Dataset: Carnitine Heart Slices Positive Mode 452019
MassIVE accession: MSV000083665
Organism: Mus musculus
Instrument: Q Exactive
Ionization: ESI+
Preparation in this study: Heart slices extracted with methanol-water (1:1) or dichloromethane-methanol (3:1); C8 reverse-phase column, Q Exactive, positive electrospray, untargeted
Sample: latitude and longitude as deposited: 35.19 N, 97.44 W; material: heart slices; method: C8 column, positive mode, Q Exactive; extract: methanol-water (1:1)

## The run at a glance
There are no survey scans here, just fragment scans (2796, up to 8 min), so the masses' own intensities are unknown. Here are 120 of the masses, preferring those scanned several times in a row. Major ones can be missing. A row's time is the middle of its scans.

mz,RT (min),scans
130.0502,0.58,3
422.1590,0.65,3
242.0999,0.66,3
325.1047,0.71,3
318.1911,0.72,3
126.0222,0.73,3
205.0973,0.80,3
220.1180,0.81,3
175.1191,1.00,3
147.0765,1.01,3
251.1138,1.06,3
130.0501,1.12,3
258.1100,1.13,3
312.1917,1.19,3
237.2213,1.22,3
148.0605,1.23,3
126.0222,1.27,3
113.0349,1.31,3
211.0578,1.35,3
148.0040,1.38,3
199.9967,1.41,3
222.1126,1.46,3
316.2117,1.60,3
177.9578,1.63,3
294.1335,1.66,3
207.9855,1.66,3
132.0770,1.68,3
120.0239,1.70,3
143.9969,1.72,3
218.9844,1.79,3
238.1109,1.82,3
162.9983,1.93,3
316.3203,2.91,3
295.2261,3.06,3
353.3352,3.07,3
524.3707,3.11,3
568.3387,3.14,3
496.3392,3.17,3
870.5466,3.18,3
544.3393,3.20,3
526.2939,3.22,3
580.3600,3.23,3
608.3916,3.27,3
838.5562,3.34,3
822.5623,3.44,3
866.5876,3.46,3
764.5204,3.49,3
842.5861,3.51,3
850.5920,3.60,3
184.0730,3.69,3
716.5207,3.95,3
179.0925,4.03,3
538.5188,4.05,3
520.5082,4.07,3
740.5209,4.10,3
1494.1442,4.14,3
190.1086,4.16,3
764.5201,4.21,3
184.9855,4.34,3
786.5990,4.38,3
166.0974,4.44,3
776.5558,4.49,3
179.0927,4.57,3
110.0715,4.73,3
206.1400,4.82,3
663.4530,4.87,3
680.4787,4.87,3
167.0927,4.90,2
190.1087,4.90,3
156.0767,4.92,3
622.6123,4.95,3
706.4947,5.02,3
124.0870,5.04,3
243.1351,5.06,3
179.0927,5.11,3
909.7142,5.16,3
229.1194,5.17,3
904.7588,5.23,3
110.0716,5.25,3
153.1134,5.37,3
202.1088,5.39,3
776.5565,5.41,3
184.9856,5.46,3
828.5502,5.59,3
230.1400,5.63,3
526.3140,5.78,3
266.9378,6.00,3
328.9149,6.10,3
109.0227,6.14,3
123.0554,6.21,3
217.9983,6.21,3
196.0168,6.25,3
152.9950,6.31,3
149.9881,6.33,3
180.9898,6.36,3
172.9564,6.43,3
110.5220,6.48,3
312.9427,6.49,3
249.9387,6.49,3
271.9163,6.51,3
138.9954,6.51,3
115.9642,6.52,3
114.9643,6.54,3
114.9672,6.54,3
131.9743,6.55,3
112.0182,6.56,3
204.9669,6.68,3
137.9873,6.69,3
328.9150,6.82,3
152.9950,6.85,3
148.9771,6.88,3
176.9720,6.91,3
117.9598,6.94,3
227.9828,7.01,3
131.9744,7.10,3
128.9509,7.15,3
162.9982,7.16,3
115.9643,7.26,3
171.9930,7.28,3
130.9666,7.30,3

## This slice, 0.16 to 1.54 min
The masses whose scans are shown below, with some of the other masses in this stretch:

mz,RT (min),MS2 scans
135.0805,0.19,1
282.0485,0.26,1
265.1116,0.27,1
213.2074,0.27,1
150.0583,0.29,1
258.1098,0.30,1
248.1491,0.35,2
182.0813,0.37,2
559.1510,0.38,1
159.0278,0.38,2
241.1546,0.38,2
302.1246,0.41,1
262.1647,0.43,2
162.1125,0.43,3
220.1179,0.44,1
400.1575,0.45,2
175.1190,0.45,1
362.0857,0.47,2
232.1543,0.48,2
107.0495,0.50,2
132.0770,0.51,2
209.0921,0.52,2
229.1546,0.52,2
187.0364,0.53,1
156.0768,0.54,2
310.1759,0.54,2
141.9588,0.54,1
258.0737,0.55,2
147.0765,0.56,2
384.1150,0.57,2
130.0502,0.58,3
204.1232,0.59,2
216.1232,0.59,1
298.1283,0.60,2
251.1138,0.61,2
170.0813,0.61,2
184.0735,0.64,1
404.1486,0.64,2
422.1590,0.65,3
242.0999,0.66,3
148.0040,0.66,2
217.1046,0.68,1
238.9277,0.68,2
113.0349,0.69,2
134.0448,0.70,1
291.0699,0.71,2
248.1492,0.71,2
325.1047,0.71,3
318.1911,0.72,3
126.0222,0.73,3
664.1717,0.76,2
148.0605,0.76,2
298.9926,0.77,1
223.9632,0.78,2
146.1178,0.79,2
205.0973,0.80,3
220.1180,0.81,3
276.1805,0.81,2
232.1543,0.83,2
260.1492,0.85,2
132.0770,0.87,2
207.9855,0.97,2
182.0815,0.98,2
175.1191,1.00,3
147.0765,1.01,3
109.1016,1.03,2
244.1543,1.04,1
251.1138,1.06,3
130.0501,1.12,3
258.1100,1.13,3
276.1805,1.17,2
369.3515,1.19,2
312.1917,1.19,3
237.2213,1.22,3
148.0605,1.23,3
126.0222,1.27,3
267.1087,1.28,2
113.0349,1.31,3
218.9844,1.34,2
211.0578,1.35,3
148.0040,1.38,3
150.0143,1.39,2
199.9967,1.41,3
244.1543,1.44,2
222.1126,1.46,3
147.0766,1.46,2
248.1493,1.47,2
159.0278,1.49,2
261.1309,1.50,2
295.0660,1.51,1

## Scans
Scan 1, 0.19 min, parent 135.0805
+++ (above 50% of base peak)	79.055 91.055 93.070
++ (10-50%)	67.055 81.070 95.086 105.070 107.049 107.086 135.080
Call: Composition C9H11O+; not identified further. (p = 1.00).
Peak formulas, by exact mass:
  135.080 = C9H11O+ (precursor)
  107.086 = C8H11+ loss of CO
  107.049 = C7H7O+ loss of C2H4
  105.070 = C8H9+ loss of CH2O
  93.070 = C7H9+ loss of C2H2O
  91.055 = C7H7+ loss of C2H4O
  81.070 = C6H9+ loss of C3H2O
  79.055 = C6H7+ loss of C3H4O
  67.055 = C5H7+ loss of C4H4O

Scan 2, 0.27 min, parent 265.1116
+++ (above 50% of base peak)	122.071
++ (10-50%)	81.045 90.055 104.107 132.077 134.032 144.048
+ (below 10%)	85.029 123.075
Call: Composition C12H17N4OS+; not identified further. (p = 1.00).
Peak formulas, by exact mass:
  144.048 = C6H10NOS+ loss of C6H7N3
  122.071 = C6H8N3+ loss of C6H9NOS
  81.045 = C4H5N2+ loss of C8H12N2OS

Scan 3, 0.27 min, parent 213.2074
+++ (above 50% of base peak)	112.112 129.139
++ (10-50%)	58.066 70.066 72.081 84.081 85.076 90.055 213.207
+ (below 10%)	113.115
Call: Composition C11H25N4+; not identified further. (p = 0.99).
Peak formulas, by exact mass:
  213.207 = C11H25N4+ (precursor)
  129.139 = C7H17N2+ loss of C4H8N2
  112.112 = C7H14N+ loss of C4H11N3
  85.076 = C4H9N2+ loss of C7H16N2
  84.081 = C5H10N+ loss of C6H15N3
  72.081 = C4H10N+ loss of C7H15N3
  70.066 = C4H8N+ loss of C7H17N3
  58.066 = C3H8N+ loss of C8H17N3

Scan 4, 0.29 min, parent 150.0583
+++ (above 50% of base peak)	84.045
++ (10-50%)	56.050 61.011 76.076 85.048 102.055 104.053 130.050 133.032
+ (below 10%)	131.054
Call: [M+H]+ of C5H11NO2S. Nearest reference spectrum Methionine, CSCCC(N)C(=O)O; the fit is partial, so an isomer is as likely.
Peak formulas, by exact mass:
  133.032 = C5H9O2S+ loss of NH3
  104.053 = C4H10NS+ loss of CH2O2
  102.055 = C4H8NO2+ loss of CH4S
  84.045 = C4H6NO+
  61.011 = C2H5S+ loss of C3H7NO2
  56.050 = C3H6N+ loss of C2H6O2S

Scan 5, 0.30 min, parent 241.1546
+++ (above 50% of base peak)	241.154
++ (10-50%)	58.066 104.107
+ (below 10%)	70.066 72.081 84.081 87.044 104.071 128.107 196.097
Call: Composition C12H21N2O3+; not identified further. (p = 0.93).
Peak formulas, by exact mass:
  241.154 = C12H21N2O3+ (precursor)
  196.097 = C10H14NO3+ loss of C2H7N
  128.107 = C7H14NO+ loss of C5H7NO2
  104.107 = C5H14NO+ loss of C7H7NO2
  104.071 = C4H10NO2+ loss of C8H11NO
  87.044 = C4H7O2+ loss of C8H14N2O
  84.081 = C5H10N+ loss of C7H11NO3
  72.081 = C4H10N+ loss of C8H11NO3
  70.066 = C4H8N+ loss of C8H13NO3
  58.066 = C3H8N+ loss of C9H13NO3

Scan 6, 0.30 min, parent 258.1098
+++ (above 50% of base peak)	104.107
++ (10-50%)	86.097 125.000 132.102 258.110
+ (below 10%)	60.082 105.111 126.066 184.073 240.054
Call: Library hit: Glycero-3-phosphocholine; C8H20NO6P; [M+H]+; C[N+](C)(C)CCOP(=O)([O-])OCC(O)CO.
Peak formulas, by exact mass:
  258.110 = C8H21NO6P+ (precursor)
  184.073 = C5H15NO4P+ loss of C3H6O2
  125.000 = C2H6O4P+ loss of C6H15NO2
  104.107 = C5H14NO+ loss of C3H7O5P
  86.097 = C5H12N+ loss of C3H9O6P
  60.082 = C3H10N+ loss of C5H11O6P

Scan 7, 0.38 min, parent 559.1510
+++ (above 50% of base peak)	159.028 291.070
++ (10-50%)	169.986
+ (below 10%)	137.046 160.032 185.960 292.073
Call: Composition C20H24N8NaO10+; not identified further. (p = 0.96) Class: Purine nucleosides.

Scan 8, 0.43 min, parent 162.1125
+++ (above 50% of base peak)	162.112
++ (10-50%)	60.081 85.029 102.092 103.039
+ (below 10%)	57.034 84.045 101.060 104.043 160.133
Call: Composition C7H16NO3+; not identified further. (p = 1.00).
Peak formulas, by exact mass:
  162.112 = C7H16NO3+ (precursor)
  103.039 = C4H7O3+ loss of C3H9N
  102.092 = C5H12NO+ loss of C2H4O2
  101.060 = C5H9O2+ loss of C2H7NO
  85.029 = C4H5O2+
  84.045 = C4H6NO+
  60.081 = C3H10N+ loss of C4H6O3
  57.034 = C3H5O+ loss of C4H11NO2

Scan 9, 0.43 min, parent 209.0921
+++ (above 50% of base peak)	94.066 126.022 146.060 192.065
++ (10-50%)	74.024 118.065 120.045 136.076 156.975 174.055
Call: Tentative: Kynurenine (C10H12N2O3, [M+H]+), Nc1ccccc1C(=O)CC(N)C(=O)O, or a close isomer.
Peak formulas, by exact mass:
  192.065 = C10H10NO3+ loss of NH3
  174.055 = C10H8NO2+ loss of H2O + NH3
  146.060 = C9H8NO+ loss of CH5NO2
  136.076 = C8H10NO+ loss of C2H3NO2
  120.045 = C7H6NO+ loss of C3H7NO2
  118.065 = C8H8N+ loss of C2H5NO3
  94.066 = C6H8N+ loss of C4H5NO3
  74.024 = C2H4NO2+ loss of C8H9NO

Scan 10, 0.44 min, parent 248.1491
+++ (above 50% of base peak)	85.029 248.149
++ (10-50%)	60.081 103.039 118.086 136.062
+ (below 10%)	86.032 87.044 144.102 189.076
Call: CAR 4:0;O, C11H21NO5, [M+H]+; acylcarnitine by its class-specific fragments.
Peak formulas, by exact mass:
  248.149 = C11H22NO5+ (precursor)
  189.076 = C8H13O5+ loss of C3H9N
  136.062 = C4H10NO4+ loss of C7H12O
  118.086 = C5H12NO2+ loss of C6H10O3
  103.039 = C4H7O3+ loss of C7H15NO2
  85.029 = C4H5O2+ loss of C7H17NO3
  60.081 = C3H10N+ loss of C8H12O5

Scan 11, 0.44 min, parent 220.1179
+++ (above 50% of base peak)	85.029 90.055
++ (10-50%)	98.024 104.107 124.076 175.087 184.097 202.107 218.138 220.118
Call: Formula C9H17NO5, ion [M+H]+. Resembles pantothenic acid (C(CC(=O)O)NC(=O)C(O)C(C)(C)CO) but not peak for peak; possibly an isomer.
Peak formulas, by exact mass:
  220.118 = C9H18NO5+ (precursor)
  202.107 = C9H16NO4+ loss of H2O
  184.097 = C9H14NO3+ loss of 2 H2O
  124.076 = C7H10NO+
  98.024 = C4H4NO2+
  90.055 = C3H8NO2+ loss of C6H10O3

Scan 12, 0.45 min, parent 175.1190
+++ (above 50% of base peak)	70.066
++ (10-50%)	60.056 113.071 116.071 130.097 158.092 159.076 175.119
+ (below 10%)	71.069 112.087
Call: Putatively Arginine (C6H14N4O2, [M+H]+): N=C(N)NCCCC(N)C(=O)O.
Peak formulas, by exact mass:
  175.119 = C6H15N4O2+ (precursor)
  158.092 = C6H12N3O2+ loss of NH3
  130.097 = C5H12N3O+ loss of CH3NO
  116.071 = C5H10NO2+ (piece *CCCC(N)C(=O)O)
  112.087 = C5H10N3+ loss of CH5NO2
  70.066 = C4H8N+ loss of C2H7N3O2

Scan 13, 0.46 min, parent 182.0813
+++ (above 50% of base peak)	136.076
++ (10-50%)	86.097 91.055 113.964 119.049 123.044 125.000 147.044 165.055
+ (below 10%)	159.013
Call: Composition C9H12NO3+; not identified further. (p = 1.00).
Peak formulas, by exact mass:
  165.055 = C9H9O3+ loss of NH3
  147.044 = C9H7O2+ loss of H2O + NH3
  136.076 = C8H10NO+ loss of CH2O2
  123.044 = C7H7O2+ loss of C2H5NO
  119.049 = C8H7O+ loss of CH5NO2
  91.055 = C7H7+ loss of C2H5NO3

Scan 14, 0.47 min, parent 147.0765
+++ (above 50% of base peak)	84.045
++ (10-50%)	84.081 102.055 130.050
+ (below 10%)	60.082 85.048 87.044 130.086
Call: C5H10N2O3, seen as [M+H]+. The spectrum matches Glutamine, N=C(O)CCC(N)C(=O)O (MSI level 2).
Peak formulas, by exact mass:
  130.050 = C5H8NO3+ loss of NH3
  102.055 = C4H8NO2+ loss of CH3NO
  84.045 = C4H6NO+ loss of CH5NO2

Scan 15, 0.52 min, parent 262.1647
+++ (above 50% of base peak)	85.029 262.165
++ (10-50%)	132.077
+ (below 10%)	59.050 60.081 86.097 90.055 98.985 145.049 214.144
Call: Level 3: CAR 5:0;O | C12H23NO5 | [M+H]+.
Peak formulas, by exact mass:
  262.165 = C12H24NO5+ (precursor)
  214.144 = C11H20NO3+ loss of CH4O2
  145.049 = C6H9O4+ loss of C6H15NO
  90.055 = C3H8NO2+ loss of C9H16O3
  86.097 = C5H12N+ loss of C7H12O5
  85.029 = C4H5O2+ loss of C8H19NO3
  60.081 = C3H10N+
  59.050 = C3H7O+

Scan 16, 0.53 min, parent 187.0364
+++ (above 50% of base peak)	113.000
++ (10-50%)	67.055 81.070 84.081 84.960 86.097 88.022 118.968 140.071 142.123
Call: Low-mass fragments fit 67.055 C5H7+.

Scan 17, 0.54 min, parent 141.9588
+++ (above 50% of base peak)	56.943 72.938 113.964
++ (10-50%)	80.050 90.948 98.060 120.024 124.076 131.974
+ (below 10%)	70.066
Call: Probably not a sample metabolite as such: iron adduct ion, FeC3H4NO2+. (p = 0.97)

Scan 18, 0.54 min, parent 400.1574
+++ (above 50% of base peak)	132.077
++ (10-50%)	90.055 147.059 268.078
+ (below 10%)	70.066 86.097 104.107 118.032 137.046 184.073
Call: Low-mass fragments fit 104.107 C5H14NO+, 90.055 C3H8NO2+, 86.097 C5H12N+, 70.066 C4H8N+.

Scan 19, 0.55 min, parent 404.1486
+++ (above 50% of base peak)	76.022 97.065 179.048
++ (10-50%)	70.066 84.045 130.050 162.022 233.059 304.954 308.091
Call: Ion C16H26N3O7S+, likely [M+H]+ of C16H25N3O7S; structure open. (p = 0.92).
Peak formulas, by exact mass:
  308.091 = C10H18N3O6S+ loss of C6H8O
  233.059 = C8H13N2O4S+ loss of C8H13NO3
  179.048 = C5H11N2O3S+
  162.022 = C5H8NO3S+
  130.050 = C5H8NO3+
  97.065 = C6H9O+
  84.045 = C4H6NO+
  76.022 = C2H6NS+
  70.066 = C4H8N+

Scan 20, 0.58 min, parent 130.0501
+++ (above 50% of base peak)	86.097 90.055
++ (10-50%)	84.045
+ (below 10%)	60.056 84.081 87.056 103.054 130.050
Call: Elutes with scan 14, and the two masses fit one molecule, C5H10N2O3, as [M+H]+ there and [M+H-NH3]+ here. So this ion is probably C5H8NO3+.
Peak formulas, by exact mass:
  130.050 = C5H8NO3+ (precursor)
  84.045 = C4H6NO+ loss of CH2O2

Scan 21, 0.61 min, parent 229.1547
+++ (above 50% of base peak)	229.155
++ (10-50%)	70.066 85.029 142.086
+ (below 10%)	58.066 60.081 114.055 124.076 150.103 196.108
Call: Composition C11H21N2O3+; not identified further. (p = 0.99).
Peak formulas, by exact mass:
  229.155 = C11H21N2O3+ (precursor)
  142.086 = C7H12NO2+ loss of C4H9NO
  124.076 = C7H10NO+ loss of C4H11NO2
  114.055 = C5H8NO2+ loss of C6H13NO
  85.029 = C4H5O2+ loss of C7H16N2O
  70.066 = C4H8N+ loss of C7H13NO3
  60.081 = C3H10N+ loss of C8H11NO3
  58.066 = C3H8N+ loss of C8H13NO3

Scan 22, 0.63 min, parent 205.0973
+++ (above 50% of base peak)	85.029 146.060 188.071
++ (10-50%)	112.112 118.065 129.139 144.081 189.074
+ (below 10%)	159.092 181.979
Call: Formula C11H12N2O2, ion [M+H]+. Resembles Tryptophan (C(=O)(O)C(N)Cc1c[nH]c2ccccc12) but not peak for peak; possibly an isomer. Could also be O=C(O)CNCc1c[nH]c2ccccc12.
Peak formulas, by exact mass:
  188.071 = C11H10NO2+ loss of NH3
  159.092 = C10H11N2+ loss of CH2O2
  146.060 = C9H8NO+ loss of C2H5NO
  144.081 = C10H10N+ loss of CH3NO2
  118.065 = C8H8N+ loss of C3H5NO2

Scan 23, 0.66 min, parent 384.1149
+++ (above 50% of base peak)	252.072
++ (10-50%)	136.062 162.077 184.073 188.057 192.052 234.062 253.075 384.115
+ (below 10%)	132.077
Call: Formula C14H17N5O8, ion [M+H]+. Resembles S-N6-succinyladenosine (O=C(O)CC(Nc1ncnc2c1ncn2C1OC(CO)C(O)C1O)C(=O)O) but not peak for peak; possibly an isomer.

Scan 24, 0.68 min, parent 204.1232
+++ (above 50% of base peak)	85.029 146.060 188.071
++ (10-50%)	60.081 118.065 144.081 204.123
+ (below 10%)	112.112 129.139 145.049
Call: Composition C9H18NO4+; not identified further. (p = 0.99).
Peak formulas, by exact mass:
  204.123 = C9H18NO4+ (precursor)
  145.049 = C6H9O4+ loss of C3H9N
  118.065 = C8H8N+
  112.112 = C7H14N+ loss of C2H4O4
  85.029 = C4H5O2+ loss of C5H13NO2
  60.081 = C3H10N+ loss of C6H8O4

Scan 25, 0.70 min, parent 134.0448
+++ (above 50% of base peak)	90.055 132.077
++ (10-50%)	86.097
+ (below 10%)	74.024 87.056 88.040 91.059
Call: Ion C4H8NO4+, likely [M+H]+ of C4H7NO4; structure open. (p = 0.94).
Peak formulas, by exact mass:
  90.055 = C3H8NO2+ loss of CO2
  74.024 = C2H4NO2+ loss of C2H4O2
Chance of each structure for C4H7NO4 [M+H]+:
  0.14 2-(carboxyamino)propanoic acid, CC(NC(=O)O)C(=O)O
  0.06 Aspartic acid, NC(CC(=O)O)C(=O)O
  0.04 2-[carboxy(methyl)amino]acetic acid, CN(CC(=O)O)C(=O)O
  0.76 none of these

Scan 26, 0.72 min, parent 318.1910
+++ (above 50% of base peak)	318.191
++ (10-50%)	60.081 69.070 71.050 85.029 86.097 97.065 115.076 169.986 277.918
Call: Fragments are those of a acylcarnitine. Mass fits CAR 8:1;O2, C15H27NO6, as [M+H]+. Only the carbons, unsaturation and extra oxygens of the chain are known.
Peak formulas, by exact mass:
  318.191 = C15H28NO6+ (precursor)
  115.076 = C6H11O2+
  97.065 = C6H9O+
  86.097 = C5H12N+
  85.029 = C4H5O2+
  71.050 = C4H7O+
  69.070 = C5H9+
  60.081 = C3H10N+

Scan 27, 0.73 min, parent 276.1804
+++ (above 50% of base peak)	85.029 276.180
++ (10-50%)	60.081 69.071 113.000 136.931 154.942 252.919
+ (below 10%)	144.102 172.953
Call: acylcarnitine; CAR 6:0;O; C13H25NO5; [M+H]+.
Peak formulas, by exact mass:
  276.180 = C13H26NO5+ (precursor)
  144.102 = C7H14NO2+ loss of C6H12O3
  85.029 = C4H5O2+ loss of C9H21NO3
  69.071 = C5H9+
  60.081 = C3H10N+

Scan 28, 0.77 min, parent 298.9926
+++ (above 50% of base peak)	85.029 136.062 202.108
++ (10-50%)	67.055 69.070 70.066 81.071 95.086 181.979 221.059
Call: Low-mass fragments fit 95.086 C7H11+, 85.029 C4H5O2+, 81.071 C6H9+, 70.066 C4H8N+, 69.070 C5H9+, 67.055 C5H7+. Commonly read as 70.066 (proline immonium), though other structures fit.

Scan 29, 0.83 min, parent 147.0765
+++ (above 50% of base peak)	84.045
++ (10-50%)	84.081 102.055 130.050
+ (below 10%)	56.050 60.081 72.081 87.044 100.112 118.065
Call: Putatively Glutamine (C5H10N2O3, [M+H]+): N=C(O)CCC(N)C(=O)O.
Peak formulas, by exact mass:
  130.050 = C5H8NO3+ loss of NH3
  102.055 = C4H8NO2+ loss of CH3NO
  84.045 = C4H6NO+ loss of CH5NO2
  56.050 = C3H6N+ loss of C2H5NO3

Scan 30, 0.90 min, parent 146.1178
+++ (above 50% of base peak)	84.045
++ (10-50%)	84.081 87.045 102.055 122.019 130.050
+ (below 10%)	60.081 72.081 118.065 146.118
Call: Composition C7H16NO2+; not identified further. (p = 1.00).
Peak formulas, by exact mass:
  146.118 = C7H16NO2+ (precursor)
  102.055 = C4H8NO2+ loss of C3H8
  87.045 = C4H7O2+ loss of C3H9N
  84.081 = C5H10N+ loss of C2H6O2
  84.045 = C4H6NO+
  72.081 = C4H10N+ loss of C3H6O2
  60.081 = C3H10N+ loss of C4H6O2

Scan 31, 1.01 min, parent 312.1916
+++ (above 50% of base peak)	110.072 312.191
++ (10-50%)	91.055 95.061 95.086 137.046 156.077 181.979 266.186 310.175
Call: Ion C15H26N3O4+, likely [M+H]+ of C15H25N3O4; structure open. (p = 0.80).
Peak formulas, by exact mass:
  312.191 = C15H26N3O4+ (precursor)
  266.186 = C14H24N3O2+ loss of CH2O2
  156.077 = C6H10N3O2+ loss of C9H16O2
  110.072 = C5H8N3+
  95.086 = C7H11+
  95.061 = C5H7N2+
  91.055 = C7H7+
Chance of each structure for C15H25N3O4 [M+H]+:
  0.07 O=C(CCCCCCCCO)NC(Cc1cnc[nH]1)C(=O)O (in silico)
  0.06 CCCCCCCC(O)C(=O)NC(Cc1cnc[nH]1)C(=O)O (in silico)
  0.87 none of these

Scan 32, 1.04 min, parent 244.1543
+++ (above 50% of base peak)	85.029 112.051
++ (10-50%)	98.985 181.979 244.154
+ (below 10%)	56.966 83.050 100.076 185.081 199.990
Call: acylcarnitine; CAR 5:1; C12H21NO4; [M+H]+.
Peak formulas, by exact mass:
  244.154 = C12H22NO4+ (precursor)
  185.081 = C9H13O4+ loss of C3H9N
  100.076 = C5H10NO+ loss of C7H12O3
  85.029 = C4H5O2+ loss of C8H17NO2
  83.050 = C5H7O+ loss of C7H15NO3

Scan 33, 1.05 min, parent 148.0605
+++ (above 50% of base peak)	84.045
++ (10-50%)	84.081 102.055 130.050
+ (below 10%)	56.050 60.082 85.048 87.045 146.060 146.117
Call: Neutral formula C5H9NO4 ([M+H]+); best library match glutamic acid, SMILES OC(=O)CCC(N)C(=O)O.
Peak formulas, by exact mass:
  130.050 = C5H8NO3+ loss of H2O
  102.055 = C4H8NO2+ loss of CH2O2
  84.045 = C4H6NO+ loss of CH2O2 + H2O
  56.050 = C3H6N+ loss of C2H4O4

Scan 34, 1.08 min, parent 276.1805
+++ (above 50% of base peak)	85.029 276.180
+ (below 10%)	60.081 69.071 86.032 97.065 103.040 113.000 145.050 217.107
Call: [M+H]+ of CAR 6:0;O, C13H25NO5 (rule-based lipid annotation). Only the carbons, unsaturation and extra oxygens of the chain are known.
Peak formulas, by exact mass:
  276.180 = C13H26NO5+ (precursor)
  217.107 = C10H17O5+ loss of C3H9N
  145.050 = C6H9O4+ loss of C7H17NO
  103.040 = C4H7O3+ loss of C9H19NO2
  97.065 = C6H9O+ loss of C7H17NO4
  85.029 = C4H5O2+ loss of C9H21NO3
  69.071 = C5H9+
  60.081 = C3H10N+

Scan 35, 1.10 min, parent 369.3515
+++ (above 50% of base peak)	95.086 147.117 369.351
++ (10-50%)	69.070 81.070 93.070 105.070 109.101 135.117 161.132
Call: Composition C27H45+; not identified further. (p = 1.00). Class: Steroids and steroid derivatives.
Peak formulas, by exact mass:
  369.351 = C27H45+ (precursor)
  161.132 = C12H17+
  147.117 = C11H15+
  135.117 = C10H15+
  109.101 = C8H13+
  105.070 = C8H9+
  95.086 = C7H11+
  93.070 = C7H9+
  81.070 = C6H9+
  69.070 = C5H9+

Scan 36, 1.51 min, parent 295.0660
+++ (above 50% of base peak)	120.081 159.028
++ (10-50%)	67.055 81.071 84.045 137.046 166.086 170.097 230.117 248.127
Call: Tentative composition C10H8N8NaO2+. Another ion of the same compound would help confirm this. Much of the strong signal is not assigned to this ion.

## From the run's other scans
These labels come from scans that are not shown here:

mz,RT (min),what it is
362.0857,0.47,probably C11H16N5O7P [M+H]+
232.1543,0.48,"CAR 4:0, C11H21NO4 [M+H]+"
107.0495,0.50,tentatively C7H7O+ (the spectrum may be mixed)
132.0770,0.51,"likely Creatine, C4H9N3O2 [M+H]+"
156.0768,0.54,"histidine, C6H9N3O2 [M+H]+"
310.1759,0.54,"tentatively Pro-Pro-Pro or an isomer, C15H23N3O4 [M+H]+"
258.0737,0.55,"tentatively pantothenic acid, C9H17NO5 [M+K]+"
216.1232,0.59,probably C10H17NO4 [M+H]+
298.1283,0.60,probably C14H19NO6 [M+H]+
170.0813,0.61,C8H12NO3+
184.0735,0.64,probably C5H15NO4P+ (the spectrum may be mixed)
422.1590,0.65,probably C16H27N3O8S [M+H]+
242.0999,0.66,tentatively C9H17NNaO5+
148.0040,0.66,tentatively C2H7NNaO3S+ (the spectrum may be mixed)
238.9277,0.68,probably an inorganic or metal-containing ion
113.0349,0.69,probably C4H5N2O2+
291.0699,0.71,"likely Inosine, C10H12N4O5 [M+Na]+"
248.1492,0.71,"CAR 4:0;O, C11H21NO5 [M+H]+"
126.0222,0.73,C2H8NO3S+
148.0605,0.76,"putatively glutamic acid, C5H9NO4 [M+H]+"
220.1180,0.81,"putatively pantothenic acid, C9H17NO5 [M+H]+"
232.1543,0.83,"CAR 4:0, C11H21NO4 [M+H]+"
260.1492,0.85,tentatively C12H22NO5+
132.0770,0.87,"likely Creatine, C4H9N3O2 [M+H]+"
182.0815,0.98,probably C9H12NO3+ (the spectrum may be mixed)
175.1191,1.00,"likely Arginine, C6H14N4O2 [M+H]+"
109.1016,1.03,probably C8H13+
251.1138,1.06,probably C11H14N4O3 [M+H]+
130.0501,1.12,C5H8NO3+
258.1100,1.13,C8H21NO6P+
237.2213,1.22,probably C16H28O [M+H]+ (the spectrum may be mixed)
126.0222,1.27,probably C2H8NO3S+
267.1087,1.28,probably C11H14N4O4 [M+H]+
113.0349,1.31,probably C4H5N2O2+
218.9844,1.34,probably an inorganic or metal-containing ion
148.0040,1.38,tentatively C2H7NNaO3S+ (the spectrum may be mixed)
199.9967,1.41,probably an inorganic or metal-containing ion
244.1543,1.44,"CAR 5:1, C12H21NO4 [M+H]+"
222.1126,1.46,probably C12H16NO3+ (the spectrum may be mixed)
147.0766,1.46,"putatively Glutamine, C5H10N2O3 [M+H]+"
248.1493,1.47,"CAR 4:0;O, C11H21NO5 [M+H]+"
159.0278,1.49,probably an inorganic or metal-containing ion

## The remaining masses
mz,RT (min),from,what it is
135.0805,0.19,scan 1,C9H11O+
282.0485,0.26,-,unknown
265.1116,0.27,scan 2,C12H17N4OS+
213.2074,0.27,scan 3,C11H25N4+
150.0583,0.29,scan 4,"tentatively Methionine or an isomer, C5H11NO2S [M+H]+"
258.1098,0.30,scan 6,"putatively Glycero-3-phosphocholine, C8H20NO6P [M+H]+"
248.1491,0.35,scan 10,"CAR 4:0;O, C11H21NO5 [M+H]+"
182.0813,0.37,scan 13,C9H12NO3+
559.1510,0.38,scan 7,C20H24N8NaO10+
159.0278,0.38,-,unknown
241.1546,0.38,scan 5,C12H21N2O3+
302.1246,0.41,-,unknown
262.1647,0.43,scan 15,"CAR 5:0;O, C12H23NO5 [M+H]+"
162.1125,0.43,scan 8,C7H16NO3+
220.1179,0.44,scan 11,"tentatively pantothenic acid or an isomer, C9H17NO5 [M+H]+"
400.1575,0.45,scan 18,unknown
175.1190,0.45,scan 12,"putatively Arginine, C6H14N4O2 [M+H]+"
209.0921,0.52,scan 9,"tentatively Kynurenine or an isomer, C10H12N2O3 [M+H]+"
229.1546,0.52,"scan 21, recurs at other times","C11H21N2O3+ (perhaps background, or a peak's tail)"
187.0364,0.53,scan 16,unknown
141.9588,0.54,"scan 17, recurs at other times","probably an iron adduct ion (perhaps background, or a peak's tail)"
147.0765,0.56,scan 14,"putatively Glutamine, C5H10N2O3 [M+H]+"
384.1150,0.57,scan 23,"tentatively S-N6-succinyladenosine or an isomer, C14H17N5O8 [M+H]+"
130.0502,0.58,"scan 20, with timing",probably [M+H-NH3]+ of the molecule that gives 147.0765 (putatively Glutamine)
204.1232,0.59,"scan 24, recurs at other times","C9H18NO4+ (perhaps background, or a peak's tail)"
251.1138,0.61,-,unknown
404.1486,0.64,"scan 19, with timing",probably [M+H-H2O]+ of the molecule that gives 422.1590 (C16H27N3O8S)
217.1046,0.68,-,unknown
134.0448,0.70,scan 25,probably C4H7NO4 [M+H]+
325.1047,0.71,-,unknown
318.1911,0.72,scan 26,"CAR 8:1;O2, C15H27NO6 [M+H]+"
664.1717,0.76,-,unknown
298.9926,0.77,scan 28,unknown
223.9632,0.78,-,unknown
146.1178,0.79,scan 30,C7H16NO2+
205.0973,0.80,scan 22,"tentatively Tryptophan or an isomer, C11H12N2O2 [M+H]+"
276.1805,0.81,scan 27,"CAR 6:0;O, C13H25NO5 [M+H]+"
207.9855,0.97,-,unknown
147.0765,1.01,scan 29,"putatively Glutamine, C5H10N2O3 [M+H]+"
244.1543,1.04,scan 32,"CAR 5:1, C12H21NO4 [M+H]+"
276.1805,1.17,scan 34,"CAR 6:0;O, C13H25NO5 [M+H]+"
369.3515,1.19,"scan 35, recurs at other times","C27H45+ (perhaps background, or a peak's tail)"
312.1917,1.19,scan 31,probably C15H25N3O4 [M+H]+
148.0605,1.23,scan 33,"putatively glutamic acid, C5H9NO4 [M+H]+"
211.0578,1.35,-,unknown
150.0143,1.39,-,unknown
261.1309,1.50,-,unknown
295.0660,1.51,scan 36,tentatively C10H8N8NaO2+ (the spectrum may be mixed)

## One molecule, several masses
- At 0.56 min, 2 masses probably come from one molecule, putatively Glutamine (C5H10N2O3): 147.0765 [M+H]+ and 130.0502 [M+H-NH3]+.
- At 0.65 min, 2 masses probably come from one molecule, C16H27N3O8S: 422.1590 [M+H]+ and 404.1486 [M+H-H2O]+.